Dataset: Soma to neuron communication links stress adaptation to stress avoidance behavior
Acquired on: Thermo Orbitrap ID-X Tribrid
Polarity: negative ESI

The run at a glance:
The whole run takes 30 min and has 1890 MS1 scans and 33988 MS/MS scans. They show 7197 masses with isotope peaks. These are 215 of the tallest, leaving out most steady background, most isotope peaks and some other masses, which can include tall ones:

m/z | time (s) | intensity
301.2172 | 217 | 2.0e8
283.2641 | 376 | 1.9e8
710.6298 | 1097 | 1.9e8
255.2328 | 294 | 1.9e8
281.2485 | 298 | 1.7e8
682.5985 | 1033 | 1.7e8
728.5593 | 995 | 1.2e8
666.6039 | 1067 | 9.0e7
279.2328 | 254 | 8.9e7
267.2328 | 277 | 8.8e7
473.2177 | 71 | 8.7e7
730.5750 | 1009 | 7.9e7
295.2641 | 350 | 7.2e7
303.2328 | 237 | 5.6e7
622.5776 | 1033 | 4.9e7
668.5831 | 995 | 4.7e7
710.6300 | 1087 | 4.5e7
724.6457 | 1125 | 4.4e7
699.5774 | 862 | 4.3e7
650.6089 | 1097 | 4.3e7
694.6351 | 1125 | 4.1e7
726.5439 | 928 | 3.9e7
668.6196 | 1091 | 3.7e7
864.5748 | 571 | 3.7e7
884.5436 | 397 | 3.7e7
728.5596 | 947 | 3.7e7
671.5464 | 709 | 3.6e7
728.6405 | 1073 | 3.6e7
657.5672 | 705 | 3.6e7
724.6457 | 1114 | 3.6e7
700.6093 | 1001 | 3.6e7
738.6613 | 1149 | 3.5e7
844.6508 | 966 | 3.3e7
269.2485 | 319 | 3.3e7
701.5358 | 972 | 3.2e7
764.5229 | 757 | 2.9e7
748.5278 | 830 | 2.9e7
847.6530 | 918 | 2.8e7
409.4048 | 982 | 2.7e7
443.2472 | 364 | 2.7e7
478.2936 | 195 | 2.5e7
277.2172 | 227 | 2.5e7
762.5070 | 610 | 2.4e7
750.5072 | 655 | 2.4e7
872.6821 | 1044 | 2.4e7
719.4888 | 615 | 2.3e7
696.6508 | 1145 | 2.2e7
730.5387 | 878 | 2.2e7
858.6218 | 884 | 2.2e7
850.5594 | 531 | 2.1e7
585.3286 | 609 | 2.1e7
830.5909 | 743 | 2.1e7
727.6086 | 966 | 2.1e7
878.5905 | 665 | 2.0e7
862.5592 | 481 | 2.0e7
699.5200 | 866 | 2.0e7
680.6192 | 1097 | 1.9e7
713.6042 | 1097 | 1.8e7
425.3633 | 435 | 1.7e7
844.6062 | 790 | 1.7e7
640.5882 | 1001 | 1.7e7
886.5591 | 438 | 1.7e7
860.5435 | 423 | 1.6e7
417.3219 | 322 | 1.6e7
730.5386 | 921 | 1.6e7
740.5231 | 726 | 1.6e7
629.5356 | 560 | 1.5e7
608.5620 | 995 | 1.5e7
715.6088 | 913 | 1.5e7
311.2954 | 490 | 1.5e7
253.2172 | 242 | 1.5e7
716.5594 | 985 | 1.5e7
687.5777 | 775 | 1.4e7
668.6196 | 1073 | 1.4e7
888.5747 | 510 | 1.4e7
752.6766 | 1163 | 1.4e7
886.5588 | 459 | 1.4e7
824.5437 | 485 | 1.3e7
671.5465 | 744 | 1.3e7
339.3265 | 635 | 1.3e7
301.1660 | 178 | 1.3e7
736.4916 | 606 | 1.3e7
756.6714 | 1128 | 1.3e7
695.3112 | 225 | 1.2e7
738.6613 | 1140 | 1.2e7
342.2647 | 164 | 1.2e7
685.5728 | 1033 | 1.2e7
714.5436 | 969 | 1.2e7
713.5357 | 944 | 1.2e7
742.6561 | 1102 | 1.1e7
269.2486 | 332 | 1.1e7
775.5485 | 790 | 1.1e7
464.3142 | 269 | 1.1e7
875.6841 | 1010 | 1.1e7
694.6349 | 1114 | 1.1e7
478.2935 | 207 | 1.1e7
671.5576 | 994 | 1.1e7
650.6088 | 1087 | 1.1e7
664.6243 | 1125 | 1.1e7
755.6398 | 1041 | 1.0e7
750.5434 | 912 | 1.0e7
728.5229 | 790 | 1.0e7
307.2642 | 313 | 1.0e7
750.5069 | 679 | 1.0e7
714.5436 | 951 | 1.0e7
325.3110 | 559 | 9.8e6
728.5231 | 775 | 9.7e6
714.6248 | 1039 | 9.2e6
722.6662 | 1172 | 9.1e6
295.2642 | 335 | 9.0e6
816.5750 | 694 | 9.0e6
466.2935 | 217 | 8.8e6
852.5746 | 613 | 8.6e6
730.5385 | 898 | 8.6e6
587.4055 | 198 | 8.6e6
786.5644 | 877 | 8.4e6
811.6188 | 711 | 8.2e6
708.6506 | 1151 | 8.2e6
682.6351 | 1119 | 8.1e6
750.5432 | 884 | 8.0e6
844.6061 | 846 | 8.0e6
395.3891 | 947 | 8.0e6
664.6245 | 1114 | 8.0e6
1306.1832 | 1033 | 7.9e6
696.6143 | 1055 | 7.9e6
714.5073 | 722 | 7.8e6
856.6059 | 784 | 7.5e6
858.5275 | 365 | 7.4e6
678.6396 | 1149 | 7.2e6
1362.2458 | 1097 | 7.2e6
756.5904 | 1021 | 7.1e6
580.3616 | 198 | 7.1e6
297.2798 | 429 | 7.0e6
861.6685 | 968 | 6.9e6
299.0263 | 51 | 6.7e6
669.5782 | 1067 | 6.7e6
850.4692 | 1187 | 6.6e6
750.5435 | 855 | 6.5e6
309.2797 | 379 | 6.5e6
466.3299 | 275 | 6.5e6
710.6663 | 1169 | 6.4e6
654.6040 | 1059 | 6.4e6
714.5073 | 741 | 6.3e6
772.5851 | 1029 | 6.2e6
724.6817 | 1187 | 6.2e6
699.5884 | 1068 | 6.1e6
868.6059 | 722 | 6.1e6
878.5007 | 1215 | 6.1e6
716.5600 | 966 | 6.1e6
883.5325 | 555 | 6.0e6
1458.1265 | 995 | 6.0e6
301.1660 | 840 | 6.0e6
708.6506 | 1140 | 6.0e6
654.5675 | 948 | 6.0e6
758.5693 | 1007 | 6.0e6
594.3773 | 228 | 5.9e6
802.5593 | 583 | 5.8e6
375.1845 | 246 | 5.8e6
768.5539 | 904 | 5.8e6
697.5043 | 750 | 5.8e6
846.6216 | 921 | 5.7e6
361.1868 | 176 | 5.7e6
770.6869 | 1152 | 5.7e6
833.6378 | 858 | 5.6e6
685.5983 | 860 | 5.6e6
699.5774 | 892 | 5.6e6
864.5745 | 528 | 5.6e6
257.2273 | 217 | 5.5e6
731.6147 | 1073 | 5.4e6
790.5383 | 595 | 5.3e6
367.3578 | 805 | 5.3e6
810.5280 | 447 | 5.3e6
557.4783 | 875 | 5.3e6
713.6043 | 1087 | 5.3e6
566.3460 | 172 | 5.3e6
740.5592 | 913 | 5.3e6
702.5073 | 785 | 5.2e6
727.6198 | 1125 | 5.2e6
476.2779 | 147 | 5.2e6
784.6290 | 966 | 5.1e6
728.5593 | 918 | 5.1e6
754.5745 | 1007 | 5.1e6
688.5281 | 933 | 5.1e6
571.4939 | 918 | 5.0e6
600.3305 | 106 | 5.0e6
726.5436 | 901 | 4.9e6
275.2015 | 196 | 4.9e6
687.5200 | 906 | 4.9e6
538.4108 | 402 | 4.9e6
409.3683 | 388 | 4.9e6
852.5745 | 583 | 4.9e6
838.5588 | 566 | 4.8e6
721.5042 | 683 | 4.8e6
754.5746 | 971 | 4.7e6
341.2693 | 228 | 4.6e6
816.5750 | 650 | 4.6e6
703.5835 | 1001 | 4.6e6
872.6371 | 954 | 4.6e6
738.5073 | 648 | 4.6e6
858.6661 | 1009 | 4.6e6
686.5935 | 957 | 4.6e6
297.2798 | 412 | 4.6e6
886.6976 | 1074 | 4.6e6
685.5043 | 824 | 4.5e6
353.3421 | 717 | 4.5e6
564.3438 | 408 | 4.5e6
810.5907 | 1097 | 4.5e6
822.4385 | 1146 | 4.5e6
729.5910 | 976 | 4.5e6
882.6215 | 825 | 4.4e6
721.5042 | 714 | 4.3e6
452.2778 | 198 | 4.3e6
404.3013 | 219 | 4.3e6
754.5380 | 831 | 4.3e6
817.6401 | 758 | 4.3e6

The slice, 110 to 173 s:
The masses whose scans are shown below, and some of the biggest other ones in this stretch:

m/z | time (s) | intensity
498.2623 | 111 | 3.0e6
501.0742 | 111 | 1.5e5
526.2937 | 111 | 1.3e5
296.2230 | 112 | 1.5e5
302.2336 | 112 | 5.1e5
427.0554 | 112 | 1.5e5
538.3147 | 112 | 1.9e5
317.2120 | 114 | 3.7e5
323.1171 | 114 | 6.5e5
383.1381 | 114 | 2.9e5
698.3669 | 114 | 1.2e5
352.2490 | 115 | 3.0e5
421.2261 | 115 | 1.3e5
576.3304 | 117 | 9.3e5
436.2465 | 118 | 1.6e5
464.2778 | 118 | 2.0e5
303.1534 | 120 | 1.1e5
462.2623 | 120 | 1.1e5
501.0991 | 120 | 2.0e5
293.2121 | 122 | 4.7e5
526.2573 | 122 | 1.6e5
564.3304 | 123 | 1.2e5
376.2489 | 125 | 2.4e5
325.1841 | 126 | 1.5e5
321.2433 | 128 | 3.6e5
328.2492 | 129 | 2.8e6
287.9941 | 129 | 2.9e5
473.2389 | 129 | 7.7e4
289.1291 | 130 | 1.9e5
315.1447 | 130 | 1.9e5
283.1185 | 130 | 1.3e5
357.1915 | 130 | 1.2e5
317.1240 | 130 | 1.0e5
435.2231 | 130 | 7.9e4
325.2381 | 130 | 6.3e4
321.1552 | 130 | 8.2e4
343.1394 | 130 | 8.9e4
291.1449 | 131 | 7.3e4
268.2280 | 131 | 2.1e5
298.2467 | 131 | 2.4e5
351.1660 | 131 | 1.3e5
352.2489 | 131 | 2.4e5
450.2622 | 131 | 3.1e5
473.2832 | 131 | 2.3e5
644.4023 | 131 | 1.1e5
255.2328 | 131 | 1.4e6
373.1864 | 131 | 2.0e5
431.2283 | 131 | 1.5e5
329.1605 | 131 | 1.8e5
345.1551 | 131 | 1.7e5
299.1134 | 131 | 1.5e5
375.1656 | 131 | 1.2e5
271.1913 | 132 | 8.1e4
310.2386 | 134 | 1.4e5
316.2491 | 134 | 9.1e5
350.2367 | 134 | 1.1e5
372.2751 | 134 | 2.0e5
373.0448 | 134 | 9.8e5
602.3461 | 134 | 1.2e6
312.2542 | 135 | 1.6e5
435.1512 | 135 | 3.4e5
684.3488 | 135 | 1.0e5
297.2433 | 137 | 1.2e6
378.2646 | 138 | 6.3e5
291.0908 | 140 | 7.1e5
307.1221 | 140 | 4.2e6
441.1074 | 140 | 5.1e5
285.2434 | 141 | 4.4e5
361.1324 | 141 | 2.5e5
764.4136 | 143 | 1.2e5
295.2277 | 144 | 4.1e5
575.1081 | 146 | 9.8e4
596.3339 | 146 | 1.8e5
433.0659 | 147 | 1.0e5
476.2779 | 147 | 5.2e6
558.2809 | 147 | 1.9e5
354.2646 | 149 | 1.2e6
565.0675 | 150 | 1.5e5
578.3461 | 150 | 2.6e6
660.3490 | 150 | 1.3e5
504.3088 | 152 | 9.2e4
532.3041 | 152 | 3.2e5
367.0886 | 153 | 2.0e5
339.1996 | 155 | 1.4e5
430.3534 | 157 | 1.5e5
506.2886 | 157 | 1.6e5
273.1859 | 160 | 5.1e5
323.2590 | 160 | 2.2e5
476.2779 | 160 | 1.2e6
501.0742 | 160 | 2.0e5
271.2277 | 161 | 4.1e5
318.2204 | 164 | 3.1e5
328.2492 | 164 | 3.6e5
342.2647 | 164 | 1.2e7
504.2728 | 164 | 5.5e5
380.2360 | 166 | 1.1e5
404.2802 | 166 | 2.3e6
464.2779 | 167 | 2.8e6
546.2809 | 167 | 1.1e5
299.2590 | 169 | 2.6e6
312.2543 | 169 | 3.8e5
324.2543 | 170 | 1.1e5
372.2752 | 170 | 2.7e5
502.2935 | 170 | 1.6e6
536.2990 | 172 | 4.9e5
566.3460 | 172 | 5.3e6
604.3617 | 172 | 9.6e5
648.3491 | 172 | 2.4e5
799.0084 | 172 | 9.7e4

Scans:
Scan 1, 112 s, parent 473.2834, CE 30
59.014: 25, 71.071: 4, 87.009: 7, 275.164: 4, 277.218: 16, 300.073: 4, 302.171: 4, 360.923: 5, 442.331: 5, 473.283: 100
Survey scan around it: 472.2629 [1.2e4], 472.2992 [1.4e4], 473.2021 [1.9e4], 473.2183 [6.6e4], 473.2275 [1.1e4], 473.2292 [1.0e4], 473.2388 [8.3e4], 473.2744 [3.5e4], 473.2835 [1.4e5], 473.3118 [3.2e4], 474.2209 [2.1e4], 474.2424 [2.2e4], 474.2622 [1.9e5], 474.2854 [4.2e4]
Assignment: No formula scored well. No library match. The spectrum may be mixed.

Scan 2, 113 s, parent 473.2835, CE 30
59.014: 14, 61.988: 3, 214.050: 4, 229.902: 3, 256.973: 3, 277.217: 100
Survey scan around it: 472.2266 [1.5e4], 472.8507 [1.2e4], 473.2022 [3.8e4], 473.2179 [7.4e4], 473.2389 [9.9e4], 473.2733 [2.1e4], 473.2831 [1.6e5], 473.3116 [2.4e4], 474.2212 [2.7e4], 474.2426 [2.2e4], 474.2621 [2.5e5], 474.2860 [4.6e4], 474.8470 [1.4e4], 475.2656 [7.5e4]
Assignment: Candidate ion formulas, none certain: C27H41N2O3S- 0.48. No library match. The spectrum may be mixed.

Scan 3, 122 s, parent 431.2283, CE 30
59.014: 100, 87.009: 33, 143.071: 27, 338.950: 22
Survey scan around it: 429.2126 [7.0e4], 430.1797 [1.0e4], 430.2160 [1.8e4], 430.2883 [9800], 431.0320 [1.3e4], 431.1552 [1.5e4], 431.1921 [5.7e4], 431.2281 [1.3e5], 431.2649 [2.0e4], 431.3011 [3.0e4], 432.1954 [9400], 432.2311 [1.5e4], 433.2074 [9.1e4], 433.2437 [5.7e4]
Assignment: Assigned product ions: 143.071 C7H11O3-, 87.009 C3H3O3-, 59.014 C2H3O2-. Ion formula probably C21H35O9-. (p = 0.71) The spectrum may be mixed.

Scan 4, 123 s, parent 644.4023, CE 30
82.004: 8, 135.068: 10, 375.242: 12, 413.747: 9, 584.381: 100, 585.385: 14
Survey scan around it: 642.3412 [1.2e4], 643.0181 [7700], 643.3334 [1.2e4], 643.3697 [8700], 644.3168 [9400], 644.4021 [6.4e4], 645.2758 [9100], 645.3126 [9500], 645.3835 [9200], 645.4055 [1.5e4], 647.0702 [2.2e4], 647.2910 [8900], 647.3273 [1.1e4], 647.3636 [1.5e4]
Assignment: Neutral losses: C2H4O2 to 584.381. No formula scored well. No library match.

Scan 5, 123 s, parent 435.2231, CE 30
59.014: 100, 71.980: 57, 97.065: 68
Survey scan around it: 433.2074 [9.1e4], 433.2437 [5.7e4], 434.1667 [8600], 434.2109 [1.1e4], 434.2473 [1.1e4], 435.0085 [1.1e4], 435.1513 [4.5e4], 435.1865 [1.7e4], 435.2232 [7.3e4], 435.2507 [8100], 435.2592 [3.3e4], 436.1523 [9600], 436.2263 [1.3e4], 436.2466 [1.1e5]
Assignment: Ion formula probably C20H35O10-. A better scan would help confirm this. (p = 0.83) The spectrum may be mixed.

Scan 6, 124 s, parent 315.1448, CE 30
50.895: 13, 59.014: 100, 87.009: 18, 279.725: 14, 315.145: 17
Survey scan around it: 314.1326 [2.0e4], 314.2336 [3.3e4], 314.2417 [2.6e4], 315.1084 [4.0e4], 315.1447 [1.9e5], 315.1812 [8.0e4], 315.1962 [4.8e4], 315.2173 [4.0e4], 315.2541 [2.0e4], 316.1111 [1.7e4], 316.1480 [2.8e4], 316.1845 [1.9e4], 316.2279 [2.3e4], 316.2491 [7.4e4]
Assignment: Composition C15H23O7-; not identified further. A better scan would help confirm this. (p = 0.94) The spectrum may be mixed.

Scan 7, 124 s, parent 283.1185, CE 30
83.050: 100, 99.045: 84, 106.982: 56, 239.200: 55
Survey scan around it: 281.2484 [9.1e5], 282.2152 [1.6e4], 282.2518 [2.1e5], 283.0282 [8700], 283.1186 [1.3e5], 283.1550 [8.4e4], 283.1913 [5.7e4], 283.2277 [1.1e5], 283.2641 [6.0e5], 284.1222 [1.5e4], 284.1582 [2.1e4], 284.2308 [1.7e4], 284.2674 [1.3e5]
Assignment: Composition C14H19O6-; not identified further. A better scan would help confirm this. (p = 0.93) The spectrum may be mixed.

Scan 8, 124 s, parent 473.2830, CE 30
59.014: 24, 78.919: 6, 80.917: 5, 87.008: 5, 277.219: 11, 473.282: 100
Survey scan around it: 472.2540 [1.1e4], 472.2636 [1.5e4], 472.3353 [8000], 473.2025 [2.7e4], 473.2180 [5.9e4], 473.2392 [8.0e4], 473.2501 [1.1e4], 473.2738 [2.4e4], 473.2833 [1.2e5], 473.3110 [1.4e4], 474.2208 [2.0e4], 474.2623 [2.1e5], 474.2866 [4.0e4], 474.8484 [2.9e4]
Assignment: No formula scored well. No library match. The spectrum may be mixed.

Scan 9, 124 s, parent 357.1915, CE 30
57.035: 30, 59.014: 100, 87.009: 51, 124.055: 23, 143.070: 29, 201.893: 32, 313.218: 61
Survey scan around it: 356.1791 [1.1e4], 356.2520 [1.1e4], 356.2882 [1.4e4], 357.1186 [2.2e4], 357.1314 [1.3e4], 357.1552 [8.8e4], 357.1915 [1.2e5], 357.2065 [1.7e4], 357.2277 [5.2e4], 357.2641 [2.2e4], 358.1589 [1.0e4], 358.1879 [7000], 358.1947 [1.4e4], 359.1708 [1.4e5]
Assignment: Composition C18H29O7-; not identified further. A better scan would help confirm this. (p = 0.96) The spectrum may be mixed.

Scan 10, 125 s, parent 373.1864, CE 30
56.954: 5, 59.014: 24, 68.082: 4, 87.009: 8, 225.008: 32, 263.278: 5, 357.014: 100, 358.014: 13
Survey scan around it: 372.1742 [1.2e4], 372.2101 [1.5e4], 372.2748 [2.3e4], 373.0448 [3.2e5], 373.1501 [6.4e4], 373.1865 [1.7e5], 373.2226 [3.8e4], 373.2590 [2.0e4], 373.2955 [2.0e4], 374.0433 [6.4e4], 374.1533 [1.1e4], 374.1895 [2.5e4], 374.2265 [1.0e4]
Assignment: Composition C18H29O8-; not identified further. A better scan would help confirm this. Some main peaks are unassigned, so the spectrum may be mixed. The spectrum may be mixed.

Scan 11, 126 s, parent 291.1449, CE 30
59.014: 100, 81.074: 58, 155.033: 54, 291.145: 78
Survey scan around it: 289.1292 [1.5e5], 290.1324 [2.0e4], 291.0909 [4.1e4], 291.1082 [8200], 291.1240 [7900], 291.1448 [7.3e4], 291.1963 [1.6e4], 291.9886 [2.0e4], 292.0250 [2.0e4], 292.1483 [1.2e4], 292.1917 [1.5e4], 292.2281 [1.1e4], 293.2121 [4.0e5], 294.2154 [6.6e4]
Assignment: Ion formula probably C13H23O7-. This ion alone may not settle the call.

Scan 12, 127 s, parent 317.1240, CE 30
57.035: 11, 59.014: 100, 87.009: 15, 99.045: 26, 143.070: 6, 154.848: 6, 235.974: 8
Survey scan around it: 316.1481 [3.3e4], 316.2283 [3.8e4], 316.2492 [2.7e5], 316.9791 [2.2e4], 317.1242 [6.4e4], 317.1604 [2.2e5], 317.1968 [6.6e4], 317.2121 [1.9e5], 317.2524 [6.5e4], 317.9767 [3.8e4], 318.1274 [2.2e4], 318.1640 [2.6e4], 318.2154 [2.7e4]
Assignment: Composition C14H21O8-; not identified further. A better scan would help confirm this. (p = 0.93) The spectrum may be mixed.

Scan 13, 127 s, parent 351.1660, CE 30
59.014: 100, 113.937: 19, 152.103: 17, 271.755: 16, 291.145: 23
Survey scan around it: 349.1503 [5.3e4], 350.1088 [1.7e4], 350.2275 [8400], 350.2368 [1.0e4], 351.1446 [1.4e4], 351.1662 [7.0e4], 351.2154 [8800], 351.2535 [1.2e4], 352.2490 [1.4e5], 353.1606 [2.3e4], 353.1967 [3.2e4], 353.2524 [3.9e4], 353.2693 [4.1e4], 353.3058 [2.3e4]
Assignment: Neutral losses: C2H4O2 to 291.145. Ion formula probably C15H27O9-. A better scan would help confirm this. (p = 0.85)

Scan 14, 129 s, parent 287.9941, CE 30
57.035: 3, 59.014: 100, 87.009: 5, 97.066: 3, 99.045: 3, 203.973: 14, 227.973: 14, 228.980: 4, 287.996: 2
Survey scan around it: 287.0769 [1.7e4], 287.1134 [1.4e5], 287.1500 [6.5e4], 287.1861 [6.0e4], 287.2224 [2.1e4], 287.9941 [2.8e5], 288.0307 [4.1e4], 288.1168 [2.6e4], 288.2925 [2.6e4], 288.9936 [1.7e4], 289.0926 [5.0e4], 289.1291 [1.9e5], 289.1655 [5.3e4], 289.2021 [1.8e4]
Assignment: Neutral losses: C2H4O2 to 227.973. Candidate ion formulas, none certain: C8H8N3O5P2- 0.41. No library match.

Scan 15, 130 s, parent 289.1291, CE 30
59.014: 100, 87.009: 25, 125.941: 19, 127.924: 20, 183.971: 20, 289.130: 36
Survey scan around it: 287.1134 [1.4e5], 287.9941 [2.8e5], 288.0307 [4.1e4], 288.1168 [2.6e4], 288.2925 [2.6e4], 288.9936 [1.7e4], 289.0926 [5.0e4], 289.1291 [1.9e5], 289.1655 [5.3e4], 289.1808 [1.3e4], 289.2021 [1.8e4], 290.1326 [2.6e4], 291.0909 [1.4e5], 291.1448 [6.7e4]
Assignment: Composition C13H21O7-; not identified further. (p = 0.91)

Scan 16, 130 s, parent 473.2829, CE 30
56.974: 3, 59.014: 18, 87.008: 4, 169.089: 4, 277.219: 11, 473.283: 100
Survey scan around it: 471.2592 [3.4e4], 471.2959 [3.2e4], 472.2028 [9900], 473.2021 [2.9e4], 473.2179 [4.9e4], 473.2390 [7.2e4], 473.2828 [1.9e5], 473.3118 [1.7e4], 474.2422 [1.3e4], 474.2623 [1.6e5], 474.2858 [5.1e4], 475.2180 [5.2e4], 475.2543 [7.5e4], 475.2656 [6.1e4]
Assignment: No formula scored well. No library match.

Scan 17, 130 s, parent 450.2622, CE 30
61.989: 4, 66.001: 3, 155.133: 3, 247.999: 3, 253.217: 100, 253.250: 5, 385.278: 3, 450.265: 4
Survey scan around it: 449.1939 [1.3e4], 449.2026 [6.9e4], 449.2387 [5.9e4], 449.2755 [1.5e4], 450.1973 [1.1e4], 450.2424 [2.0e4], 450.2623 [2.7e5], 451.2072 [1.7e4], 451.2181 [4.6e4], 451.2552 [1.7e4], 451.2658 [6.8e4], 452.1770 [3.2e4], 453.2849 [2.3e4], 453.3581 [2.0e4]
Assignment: A weak lead: LPE 16:1, C21H42NO7P, [M-H]-. (p = 0.65)

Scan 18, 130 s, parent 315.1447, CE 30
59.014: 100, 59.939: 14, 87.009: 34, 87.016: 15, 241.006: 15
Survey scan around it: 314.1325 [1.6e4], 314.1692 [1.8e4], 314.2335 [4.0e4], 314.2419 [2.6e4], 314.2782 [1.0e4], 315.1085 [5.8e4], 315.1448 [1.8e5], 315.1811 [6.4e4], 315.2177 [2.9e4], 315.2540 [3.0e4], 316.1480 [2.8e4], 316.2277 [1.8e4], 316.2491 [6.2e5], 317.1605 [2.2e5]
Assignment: Composition C15H23O7-; not identified further. A better scan would help confirm this. (p = 0.93)

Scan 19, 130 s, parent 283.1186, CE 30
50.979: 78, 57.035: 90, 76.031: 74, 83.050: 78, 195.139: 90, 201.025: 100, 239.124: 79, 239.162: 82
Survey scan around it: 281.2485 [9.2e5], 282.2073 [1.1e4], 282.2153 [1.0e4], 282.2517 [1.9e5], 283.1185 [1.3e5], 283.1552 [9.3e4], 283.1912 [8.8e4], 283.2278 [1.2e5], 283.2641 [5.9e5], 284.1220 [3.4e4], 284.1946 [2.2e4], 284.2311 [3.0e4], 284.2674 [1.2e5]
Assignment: Composition C14H19O6-; not identified further. A better scan would help confirm this. The spectrum may be mixed.

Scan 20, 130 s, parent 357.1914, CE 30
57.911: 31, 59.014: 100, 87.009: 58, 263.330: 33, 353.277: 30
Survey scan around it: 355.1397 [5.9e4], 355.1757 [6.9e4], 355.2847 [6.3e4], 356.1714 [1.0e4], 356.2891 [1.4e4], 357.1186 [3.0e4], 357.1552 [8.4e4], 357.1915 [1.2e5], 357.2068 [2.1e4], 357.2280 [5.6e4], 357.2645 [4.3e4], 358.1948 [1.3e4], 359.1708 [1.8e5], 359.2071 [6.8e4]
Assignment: Composition C18H29O7-; not identified further. (p = 0.91)

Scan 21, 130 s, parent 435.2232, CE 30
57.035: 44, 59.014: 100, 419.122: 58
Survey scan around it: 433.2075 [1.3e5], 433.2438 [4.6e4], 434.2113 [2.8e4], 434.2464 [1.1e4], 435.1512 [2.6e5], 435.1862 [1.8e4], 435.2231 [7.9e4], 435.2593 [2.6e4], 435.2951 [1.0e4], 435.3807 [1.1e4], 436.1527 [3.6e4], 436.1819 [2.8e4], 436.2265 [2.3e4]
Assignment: Ion formula probably C20H35O10-. A better scan would help confirm this. (p = 0.83) The spectrum may be mixed.

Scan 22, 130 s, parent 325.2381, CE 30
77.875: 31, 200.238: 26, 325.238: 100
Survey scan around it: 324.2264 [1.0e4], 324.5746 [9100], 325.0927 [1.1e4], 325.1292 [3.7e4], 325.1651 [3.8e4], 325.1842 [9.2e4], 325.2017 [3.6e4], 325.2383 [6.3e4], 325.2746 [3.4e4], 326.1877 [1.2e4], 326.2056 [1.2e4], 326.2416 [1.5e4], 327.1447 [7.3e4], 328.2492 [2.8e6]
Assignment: Composition C19H33O4-; not identified further. A better scan would help confirm this. The spectrum may be mixed.

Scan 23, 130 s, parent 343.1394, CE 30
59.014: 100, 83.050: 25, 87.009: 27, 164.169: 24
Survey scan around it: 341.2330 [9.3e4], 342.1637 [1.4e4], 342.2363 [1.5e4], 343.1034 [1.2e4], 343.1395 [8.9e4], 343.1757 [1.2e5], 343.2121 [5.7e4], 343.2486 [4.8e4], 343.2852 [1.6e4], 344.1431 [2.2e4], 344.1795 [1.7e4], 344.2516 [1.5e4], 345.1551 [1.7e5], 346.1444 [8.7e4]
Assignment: Composition C16H23O8-; not identified further. A better scan would help confirm this. (p = 0.93) The spectrum may be mixed.

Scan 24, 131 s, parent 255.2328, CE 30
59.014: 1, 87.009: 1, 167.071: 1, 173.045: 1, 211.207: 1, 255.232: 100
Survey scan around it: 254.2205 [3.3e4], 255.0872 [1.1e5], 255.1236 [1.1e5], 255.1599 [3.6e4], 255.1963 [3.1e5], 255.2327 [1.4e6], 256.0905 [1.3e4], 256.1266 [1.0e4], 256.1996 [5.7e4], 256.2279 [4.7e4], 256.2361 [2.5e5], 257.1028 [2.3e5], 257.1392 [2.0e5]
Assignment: Ion formula probably C16H31O2-.

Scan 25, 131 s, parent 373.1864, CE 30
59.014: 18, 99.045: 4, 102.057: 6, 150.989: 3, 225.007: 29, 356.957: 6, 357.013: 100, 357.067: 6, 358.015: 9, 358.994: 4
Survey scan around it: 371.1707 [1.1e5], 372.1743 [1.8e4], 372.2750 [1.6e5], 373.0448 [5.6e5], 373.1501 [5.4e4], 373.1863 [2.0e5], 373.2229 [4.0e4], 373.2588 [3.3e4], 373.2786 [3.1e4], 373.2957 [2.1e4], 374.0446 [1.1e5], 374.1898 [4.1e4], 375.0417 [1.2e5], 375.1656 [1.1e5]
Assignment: Ion formula probably C18H29O8-. A better scan would help confirm this. Some main peaks are unassigned, so the spectrum may be mixed. The spectrum may be mixed.

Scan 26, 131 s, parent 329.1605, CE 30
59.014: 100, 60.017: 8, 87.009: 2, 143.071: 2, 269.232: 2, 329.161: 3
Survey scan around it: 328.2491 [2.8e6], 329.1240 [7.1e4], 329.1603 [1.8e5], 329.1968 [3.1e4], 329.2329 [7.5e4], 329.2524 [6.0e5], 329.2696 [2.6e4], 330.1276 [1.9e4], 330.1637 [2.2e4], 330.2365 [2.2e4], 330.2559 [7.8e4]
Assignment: Ion formula probably C16H25O7-. This ion alone may not settle the call. (p = 0.84) The spectrum may be mixed.

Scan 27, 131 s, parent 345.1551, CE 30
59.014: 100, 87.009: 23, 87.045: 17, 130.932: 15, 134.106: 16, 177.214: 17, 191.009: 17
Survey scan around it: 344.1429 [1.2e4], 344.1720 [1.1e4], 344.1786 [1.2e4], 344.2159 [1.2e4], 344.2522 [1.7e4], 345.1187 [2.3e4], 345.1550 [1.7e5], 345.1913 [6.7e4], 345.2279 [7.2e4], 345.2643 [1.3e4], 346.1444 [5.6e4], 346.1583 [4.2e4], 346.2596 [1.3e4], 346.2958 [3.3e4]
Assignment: Assigned product ions: 87.045 C4H7O2-, 87.009 C3H3O3-, 59.014 C2H3O2-. Ion formula probably C16H25O8-. (p = 0.65) The spectrum may be mixed.

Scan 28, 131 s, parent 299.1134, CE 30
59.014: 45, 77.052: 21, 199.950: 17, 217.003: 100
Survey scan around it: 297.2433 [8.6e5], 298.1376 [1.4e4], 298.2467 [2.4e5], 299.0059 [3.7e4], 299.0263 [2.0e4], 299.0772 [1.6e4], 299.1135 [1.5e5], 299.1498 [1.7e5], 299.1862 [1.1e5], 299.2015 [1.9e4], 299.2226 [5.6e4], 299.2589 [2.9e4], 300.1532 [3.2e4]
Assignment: Ion formula probably C14H19O7-. This ion alone may not settle the call. The spectrum may be mixed.

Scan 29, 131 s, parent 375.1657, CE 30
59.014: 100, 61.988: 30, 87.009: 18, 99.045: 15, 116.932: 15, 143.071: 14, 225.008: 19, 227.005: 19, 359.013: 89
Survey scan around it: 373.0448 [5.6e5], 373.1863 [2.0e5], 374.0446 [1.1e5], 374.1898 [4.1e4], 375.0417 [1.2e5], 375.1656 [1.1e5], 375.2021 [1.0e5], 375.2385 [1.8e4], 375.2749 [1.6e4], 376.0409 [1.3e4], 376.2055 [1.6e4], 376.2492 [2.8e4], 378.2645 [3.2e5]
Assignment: Ion formula probably C17H27O9-. A better scan would help confirm this. Some main peaks are unassigned, so the spectrum may be mixed. The spectrum may be mixed.

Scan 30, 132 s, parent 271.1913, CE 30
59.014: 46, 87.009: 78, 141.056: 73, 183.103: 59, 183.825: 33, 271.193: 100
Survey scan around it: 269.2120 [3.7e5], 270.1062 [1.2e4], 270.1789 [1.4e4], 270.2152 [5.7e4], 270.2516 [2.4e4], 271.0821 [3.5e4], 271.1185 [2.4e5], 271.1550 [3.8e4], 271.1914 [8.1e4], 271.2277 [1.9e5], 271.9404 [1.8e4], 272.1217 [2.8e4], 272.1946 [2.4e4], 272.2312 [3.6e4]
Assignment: Assigned ions: 183.103 C10H15O3-, 141.056 C7H9O3-, 87.009 C3H3O3-, 59.014 C2H3O2-. Composition C15H27O4-; not identified further. (p = 0.99)

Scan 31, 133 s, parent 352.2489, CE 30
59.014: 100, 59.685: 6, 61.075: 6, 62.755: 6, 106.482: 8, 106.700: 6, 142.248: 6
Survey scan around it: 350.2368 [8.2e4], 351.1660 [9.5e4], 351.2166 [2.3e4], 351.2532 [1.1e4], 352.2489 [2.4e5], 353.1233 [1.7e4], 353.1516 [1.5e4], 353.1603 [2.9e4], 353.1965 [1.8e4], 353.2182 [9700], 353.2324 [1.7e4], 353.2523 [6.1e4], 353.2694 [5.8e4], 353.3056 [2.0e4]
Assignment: Composition C20H34NO4-; not identified further. A better scan would help confirm this. (p = 0.96)

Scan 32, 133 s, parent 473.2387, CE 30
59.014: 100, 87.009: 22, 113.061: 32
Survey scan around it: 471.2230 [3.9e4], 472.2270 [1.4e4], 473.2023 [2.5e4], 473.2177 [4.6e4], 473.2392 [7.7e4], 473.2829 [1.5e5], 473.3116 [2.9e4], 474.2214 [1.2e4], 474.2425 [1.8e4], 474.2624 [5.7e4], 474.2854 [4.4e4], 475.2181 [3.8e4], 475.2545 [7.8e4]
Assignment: Ion formula probably C23H37O10-. This ion alone may not settle the call. (p = 0.69) The spectrum may be mixed.

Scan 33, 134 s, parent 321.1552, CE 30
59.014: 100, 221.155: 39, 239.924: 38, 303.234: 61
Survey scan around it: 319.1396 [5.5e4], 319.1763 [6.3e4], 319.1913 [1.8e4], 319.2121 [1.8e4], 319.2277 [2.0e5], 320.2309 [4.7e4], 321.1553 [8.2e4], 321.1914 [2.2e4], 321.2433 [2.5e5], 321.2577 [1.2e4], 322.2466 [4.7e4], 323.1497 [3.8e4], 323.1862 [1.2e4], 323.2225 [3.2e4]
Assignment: Composition C14H25O8-; not identified further. A better scan would help confirm this. The spectrum may be mixed.

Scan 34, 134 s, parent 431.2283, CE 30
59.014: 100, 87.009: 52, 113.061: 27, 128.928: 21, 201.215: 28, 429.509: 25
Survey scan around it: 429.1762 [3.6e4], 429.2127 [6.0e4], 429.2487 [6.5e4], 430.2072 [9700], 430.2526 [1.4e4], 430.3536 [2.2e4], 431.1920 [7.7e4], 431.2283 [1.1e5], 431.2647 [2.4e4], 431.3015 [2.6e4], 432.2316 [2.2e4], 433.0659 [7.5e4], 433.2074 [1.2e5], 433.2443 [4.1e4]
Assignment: Assigned product ions: 113.061 C6H9O2-, 87.009 C3H3O3-, 59.014 C2H3O2-. Composition C21H35O9-; not identified further. (p = 0.95)

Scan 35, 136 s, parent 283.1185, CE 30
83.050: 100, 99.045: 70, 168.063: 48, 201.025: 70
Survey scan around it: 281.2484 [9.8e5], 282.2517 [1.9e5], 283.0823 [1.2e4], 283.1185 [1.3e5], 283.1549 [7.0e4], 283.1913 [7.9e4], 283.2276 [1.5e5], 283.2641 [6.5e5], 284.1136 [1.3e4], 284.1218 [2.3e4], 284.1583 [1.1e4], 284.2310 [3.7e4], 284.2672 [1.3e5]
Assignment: Ion formula probably C14H19O6-. A better scan would help confirm this. (p = 0.79) The spectrum may be mixed.

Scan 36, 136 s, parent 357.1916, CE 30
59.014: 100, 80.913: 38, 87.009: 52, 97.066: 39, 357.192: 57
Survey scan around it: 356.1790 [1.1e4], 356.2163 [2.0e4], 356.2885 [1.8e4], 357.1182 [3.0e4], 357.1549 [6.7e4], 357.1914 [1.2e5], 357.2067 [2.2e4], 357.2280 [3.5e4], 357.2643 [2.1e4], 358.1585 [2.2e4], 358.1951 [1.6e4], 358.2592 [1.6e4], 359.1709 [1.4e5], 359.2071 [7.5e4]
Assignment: Assigned ions: 97.066 C6H9O-, 87.009 C3H3O3-, 59.014 C2H3O2-. Composition C18H29O7-; not identified further. (p = 0.92)

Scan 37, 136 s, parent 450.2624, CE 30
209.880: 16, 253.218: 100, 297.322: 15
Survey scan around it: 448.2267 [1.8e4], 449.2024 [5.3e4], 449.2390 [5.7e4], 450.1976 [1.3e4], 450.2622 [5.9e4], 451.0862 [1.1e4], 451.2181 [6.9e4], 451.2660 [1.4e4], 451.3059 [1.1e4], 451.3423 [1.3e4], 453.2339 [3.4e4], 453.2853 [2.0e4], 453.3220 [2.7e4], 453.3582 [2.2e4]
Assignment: Probably LPE 16:1, C21H42NO7P, as [M-H]-. (p = 0.72)

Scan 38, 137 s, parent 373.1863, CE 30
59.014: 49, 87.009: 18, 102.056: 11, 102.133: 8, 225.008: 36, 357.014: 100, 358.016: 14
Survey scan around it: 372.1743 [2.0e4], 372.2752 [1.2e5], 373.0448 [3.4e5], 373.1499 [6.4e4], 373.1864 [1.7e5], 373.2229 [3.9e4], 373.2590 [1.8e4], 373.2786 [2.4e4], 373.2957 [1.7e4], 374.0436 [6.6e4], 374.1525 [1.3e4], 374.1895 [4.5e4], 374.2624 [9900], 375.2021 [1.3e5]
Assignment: Ion formula probably C18H29O8-. A better scan would help confirm this. Some main peaks are unassigned, so the spectrum may be mixed. The spectrum may be mixed.

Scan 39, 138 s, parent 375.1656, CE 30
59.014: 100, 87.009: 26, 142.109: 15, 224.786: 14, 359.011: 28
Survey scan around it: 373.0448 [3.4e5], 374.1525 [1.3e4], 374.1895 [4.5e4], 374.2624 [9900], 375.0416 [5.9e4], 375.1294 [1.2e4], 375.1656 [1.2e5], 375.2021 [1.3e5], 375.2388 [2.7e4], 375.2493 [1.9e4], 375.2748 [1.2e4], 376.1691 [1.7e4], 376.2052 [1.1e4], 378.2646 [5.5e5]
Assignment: Assigned product ions: 87.009 C3H3O3-, 59.014 C2H3O2-. Ion formula probably C17H27O9-. (p = 0.57) The spectrum may be mixed.

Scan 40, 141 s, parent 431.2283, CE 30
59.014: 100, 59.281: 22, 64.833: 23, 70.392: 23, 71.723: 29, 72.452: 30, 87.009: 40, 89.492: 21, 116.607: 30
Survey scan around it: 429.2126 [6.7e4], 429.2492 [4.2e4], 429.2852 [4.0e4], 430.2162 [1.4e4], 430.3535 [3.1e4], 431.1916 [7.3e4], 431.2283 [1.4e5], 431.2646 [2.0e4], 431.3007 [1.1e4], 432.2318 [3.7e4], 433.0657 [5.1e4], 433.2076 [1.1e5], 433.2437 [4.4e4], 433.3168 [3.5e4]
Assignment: Peaks explained: 87.009 C3H3O3-, 59.014 C2H3O2-. Ion formula probably C21H35O9-. Some main peaks are unassigned, so the spectrum may be mixed.

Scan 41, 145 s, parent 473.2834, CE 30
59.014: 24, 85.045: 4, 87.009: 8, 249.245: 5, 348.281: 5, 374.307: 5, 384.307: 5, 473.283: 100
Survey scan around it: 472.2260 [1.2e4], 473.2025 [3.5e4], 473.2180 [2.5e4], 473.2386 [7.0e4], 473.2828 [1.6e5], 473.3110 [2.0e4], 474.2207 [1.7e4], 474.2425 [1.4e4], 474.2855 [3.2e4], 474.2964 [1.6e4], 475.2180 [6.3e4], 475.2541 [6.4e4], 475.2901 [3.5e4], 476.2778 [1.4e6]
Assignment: No formula scored well. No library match.

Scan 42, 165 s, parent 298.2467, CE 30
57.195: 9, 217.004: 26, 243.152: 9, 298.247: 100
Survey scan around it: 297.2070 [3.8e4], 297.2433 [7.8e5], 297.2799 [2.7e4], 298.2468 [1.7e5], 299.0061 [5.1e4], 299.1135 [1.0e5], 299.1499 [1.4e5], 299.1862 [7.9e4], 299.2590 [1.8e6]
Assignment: Ion formula probably C18H33O3-. The selected precursor is its M+1 isotope peak.

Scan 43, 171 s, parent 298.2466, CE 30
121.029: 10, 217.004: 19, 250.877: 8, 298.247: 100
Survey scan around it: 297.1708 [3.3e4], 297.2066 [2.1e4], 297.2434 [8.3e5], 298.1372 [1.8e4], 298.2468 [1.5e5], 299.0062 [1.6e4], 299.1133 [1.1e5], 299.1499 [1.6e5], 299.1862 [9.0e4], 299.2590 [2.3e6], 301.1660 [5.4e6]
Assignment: Composition C18H33O3-; not identified further. The selected precursor is its M+1 isotope peak.

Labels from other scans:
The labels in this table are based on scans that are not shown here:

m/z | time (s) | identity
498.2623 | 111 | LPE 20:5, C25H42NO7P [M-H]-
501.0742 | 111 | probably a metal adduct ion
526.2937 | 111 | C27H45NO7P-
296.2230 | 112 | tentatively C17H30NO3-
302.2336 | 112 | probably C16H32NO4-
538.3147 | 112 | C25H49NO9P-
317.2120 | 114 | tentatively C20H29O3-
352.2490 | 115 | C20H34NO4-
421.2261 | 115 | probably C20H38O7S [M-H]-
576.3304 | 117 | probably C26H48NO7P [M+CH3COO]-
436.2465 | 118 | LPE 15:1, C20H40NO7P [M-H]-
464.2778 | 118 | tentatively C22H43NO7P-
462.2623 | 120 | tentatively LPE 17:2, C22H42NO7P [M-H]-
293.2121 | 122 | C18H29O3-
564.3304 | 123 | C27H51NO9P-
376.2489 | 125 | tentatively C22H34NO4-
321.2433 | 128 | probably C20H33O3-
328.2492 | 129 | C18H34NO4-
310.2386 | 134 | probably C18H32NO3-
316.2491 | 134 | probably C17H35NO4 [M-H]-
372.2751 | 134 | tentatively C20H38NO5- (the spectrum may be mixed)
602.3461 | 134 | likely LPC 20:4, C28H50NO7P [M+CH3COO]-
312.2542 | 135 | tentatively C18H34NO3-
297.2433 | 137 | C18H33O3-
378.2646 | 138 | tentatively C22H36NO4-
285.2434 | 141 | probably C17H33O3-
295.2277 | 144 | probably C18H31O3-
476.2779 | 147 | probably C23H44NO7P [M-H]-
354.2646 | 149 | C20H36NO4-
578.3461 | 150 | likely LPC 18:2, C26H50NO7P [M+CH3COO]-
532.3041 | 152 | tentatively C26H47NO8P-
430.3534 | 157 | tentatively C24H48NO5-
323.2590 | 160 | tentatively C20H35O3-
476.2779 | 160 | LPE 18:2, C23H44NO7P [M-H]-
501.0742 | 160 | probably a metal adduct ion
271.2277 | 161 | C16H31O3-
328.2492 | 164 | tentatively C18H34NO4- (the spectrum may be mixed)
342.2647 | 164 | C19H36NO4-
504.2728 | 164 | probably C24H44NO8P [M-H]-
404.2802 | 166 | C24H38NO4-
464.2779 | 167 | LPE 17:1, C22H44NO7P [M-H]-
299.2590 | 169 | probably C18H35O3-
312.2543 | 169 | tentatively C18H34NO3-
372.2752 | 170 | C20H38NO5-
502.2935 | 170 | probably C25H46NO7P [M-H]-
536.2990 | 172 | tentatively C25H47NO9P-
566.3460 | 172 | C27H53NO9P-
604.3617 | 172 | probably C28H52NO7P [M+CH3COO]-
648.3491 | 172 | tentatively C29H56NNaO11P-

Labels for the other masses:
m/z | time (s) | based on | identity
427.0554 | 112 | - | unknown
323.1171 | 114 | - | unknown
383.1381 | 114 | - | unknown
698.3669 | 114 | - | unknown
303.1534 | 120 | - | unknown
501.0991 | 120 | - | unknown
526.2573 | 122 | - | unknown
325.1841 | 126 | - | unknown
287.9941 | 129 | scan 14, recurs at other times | unknown (perhaps background, or a peak's tail)
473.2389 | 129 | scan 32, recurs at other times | tentatively C23H37O10- (the spectrum may be mixed) (perhaps background, or a peak's tail)
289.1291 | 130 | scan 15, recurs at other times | C13H21O7- (perhaps background, or a peak's tail)
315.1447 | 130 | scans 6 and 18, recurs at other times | probably C15H23O7- (the spectrum may be mixed) (perhaps background, or a peak's tail)
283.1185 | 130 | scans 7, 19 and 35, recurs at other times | probably C14H19O6- (the spectrum may be mixed) (perhaps background, or a peak's tail)
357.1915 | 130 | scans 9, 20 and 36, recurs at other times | probably C18H29O7- (the spectrum may be mixed) (perhaps background, or a peak's tail)
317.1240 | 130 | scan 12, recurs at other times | probably C14H21O8- (the spectrum may be mixed) (perhaps background, or a peak's tail)
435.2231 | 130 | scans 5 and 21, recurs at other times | tentatively C20H35O10- (the spectrum may be mixed) (perhaps background, or a peak's tail)
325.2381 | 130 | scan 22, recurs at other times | probably C19H33O4- (the spectrum may be mixed) (perhaps background, or a peak's tail)
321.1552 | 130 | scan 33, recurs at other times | probably C14H25O8- (the spectrum may be mixed) (perhaps background, or a peak's tail)
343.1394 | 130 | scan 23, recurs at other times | probably C16H23O8- (the spectrum may be mixed) (perhaps background, or a peak's tail)
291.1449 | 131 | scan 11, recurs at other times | tentatively C13H23O7- (perhaps background, or a peak's tail)
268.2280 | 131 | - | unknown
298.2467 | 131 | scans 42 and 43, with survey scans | probably an isotope peak of 297.2433
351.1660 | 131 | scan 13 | tentatively C15H27O9-
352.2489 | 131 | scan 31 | probably C20H34NO4-
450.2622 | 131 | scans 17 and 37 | likely LPE 16:1, C21H42NO7P [M-H]-
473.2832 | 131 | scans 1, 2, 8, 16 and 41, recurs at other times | unknown (perhaps background, or a peak's tail)
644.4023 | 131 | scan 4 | unknown
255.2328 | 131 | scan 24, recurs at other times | tentatively C16H31O2- (perhaps background, or a peak's tail)
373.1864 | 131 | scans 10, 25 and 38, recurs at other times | probably C18H29O8- (the spectrum may be mixed) (perhaps background, or a peak's tail)
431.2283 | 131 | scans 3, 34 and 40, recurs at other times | tentatively C21H35O9- (the spectrum may be mixed) (perhaps background, or a peak's tail)
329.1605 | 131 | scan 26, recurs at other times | tentatively C16H25O7- (the spectrum may be mixed) (perhaps background, or a peak's tail)
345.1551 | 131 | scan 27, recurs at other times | tentatively C16H25O8- (the spectrum may be mixed) (perhaps background, or a peak's tail)
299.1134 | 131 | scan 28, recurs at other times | tentatively C14H19O7- (the spectrum may be mixed) (perhaps background, or a peak's tail)
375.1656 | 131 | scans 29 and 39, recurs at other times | tentatively C17H27O9- (the spectrum may be mixed) (perhaps background, or a peak's tail)
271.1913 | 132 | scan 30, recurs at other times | C15H27O4- (perhaps background, or a peak's tail)
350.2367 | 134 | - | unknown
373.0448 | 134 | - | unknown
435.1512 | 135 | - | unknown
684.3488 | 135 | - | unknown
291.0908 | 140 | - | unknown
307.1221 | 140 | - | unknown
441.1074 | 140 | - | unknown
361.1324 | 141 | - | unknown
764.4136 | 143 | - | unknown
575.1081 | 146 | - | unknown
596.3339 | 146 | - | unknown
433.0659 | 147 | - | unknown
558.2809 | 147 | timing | probably [M-H+CH3COONa]- of the molecule that gives 476.2779 (C23H44NO7P)
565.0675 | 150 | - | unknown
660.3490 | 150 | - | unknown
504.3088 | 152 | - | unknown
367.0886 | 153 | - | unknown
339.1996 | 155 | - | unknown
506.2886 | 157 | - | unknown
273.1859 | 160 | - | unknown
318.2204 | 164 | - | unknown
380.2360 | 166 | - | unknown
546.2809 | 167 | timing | probably [M-H+CH3COONa]- of the molecule that gives 464.2779 (LPE 17:1)
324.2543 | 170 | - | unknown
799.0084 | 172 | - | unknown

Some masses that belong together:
- At 147 s, 2 masses probably come from one molecule, C23H44NO7P: 476.2779 [M-H]- and 558.2809 [M-H+CH3COONa]-.
- At 167 s, 2 masses probably come from one molecule, LPE 17:1 (C22H44NO7P): 464.2779 [M-H]- and 546.2809 [M-H+CH3COONa]-.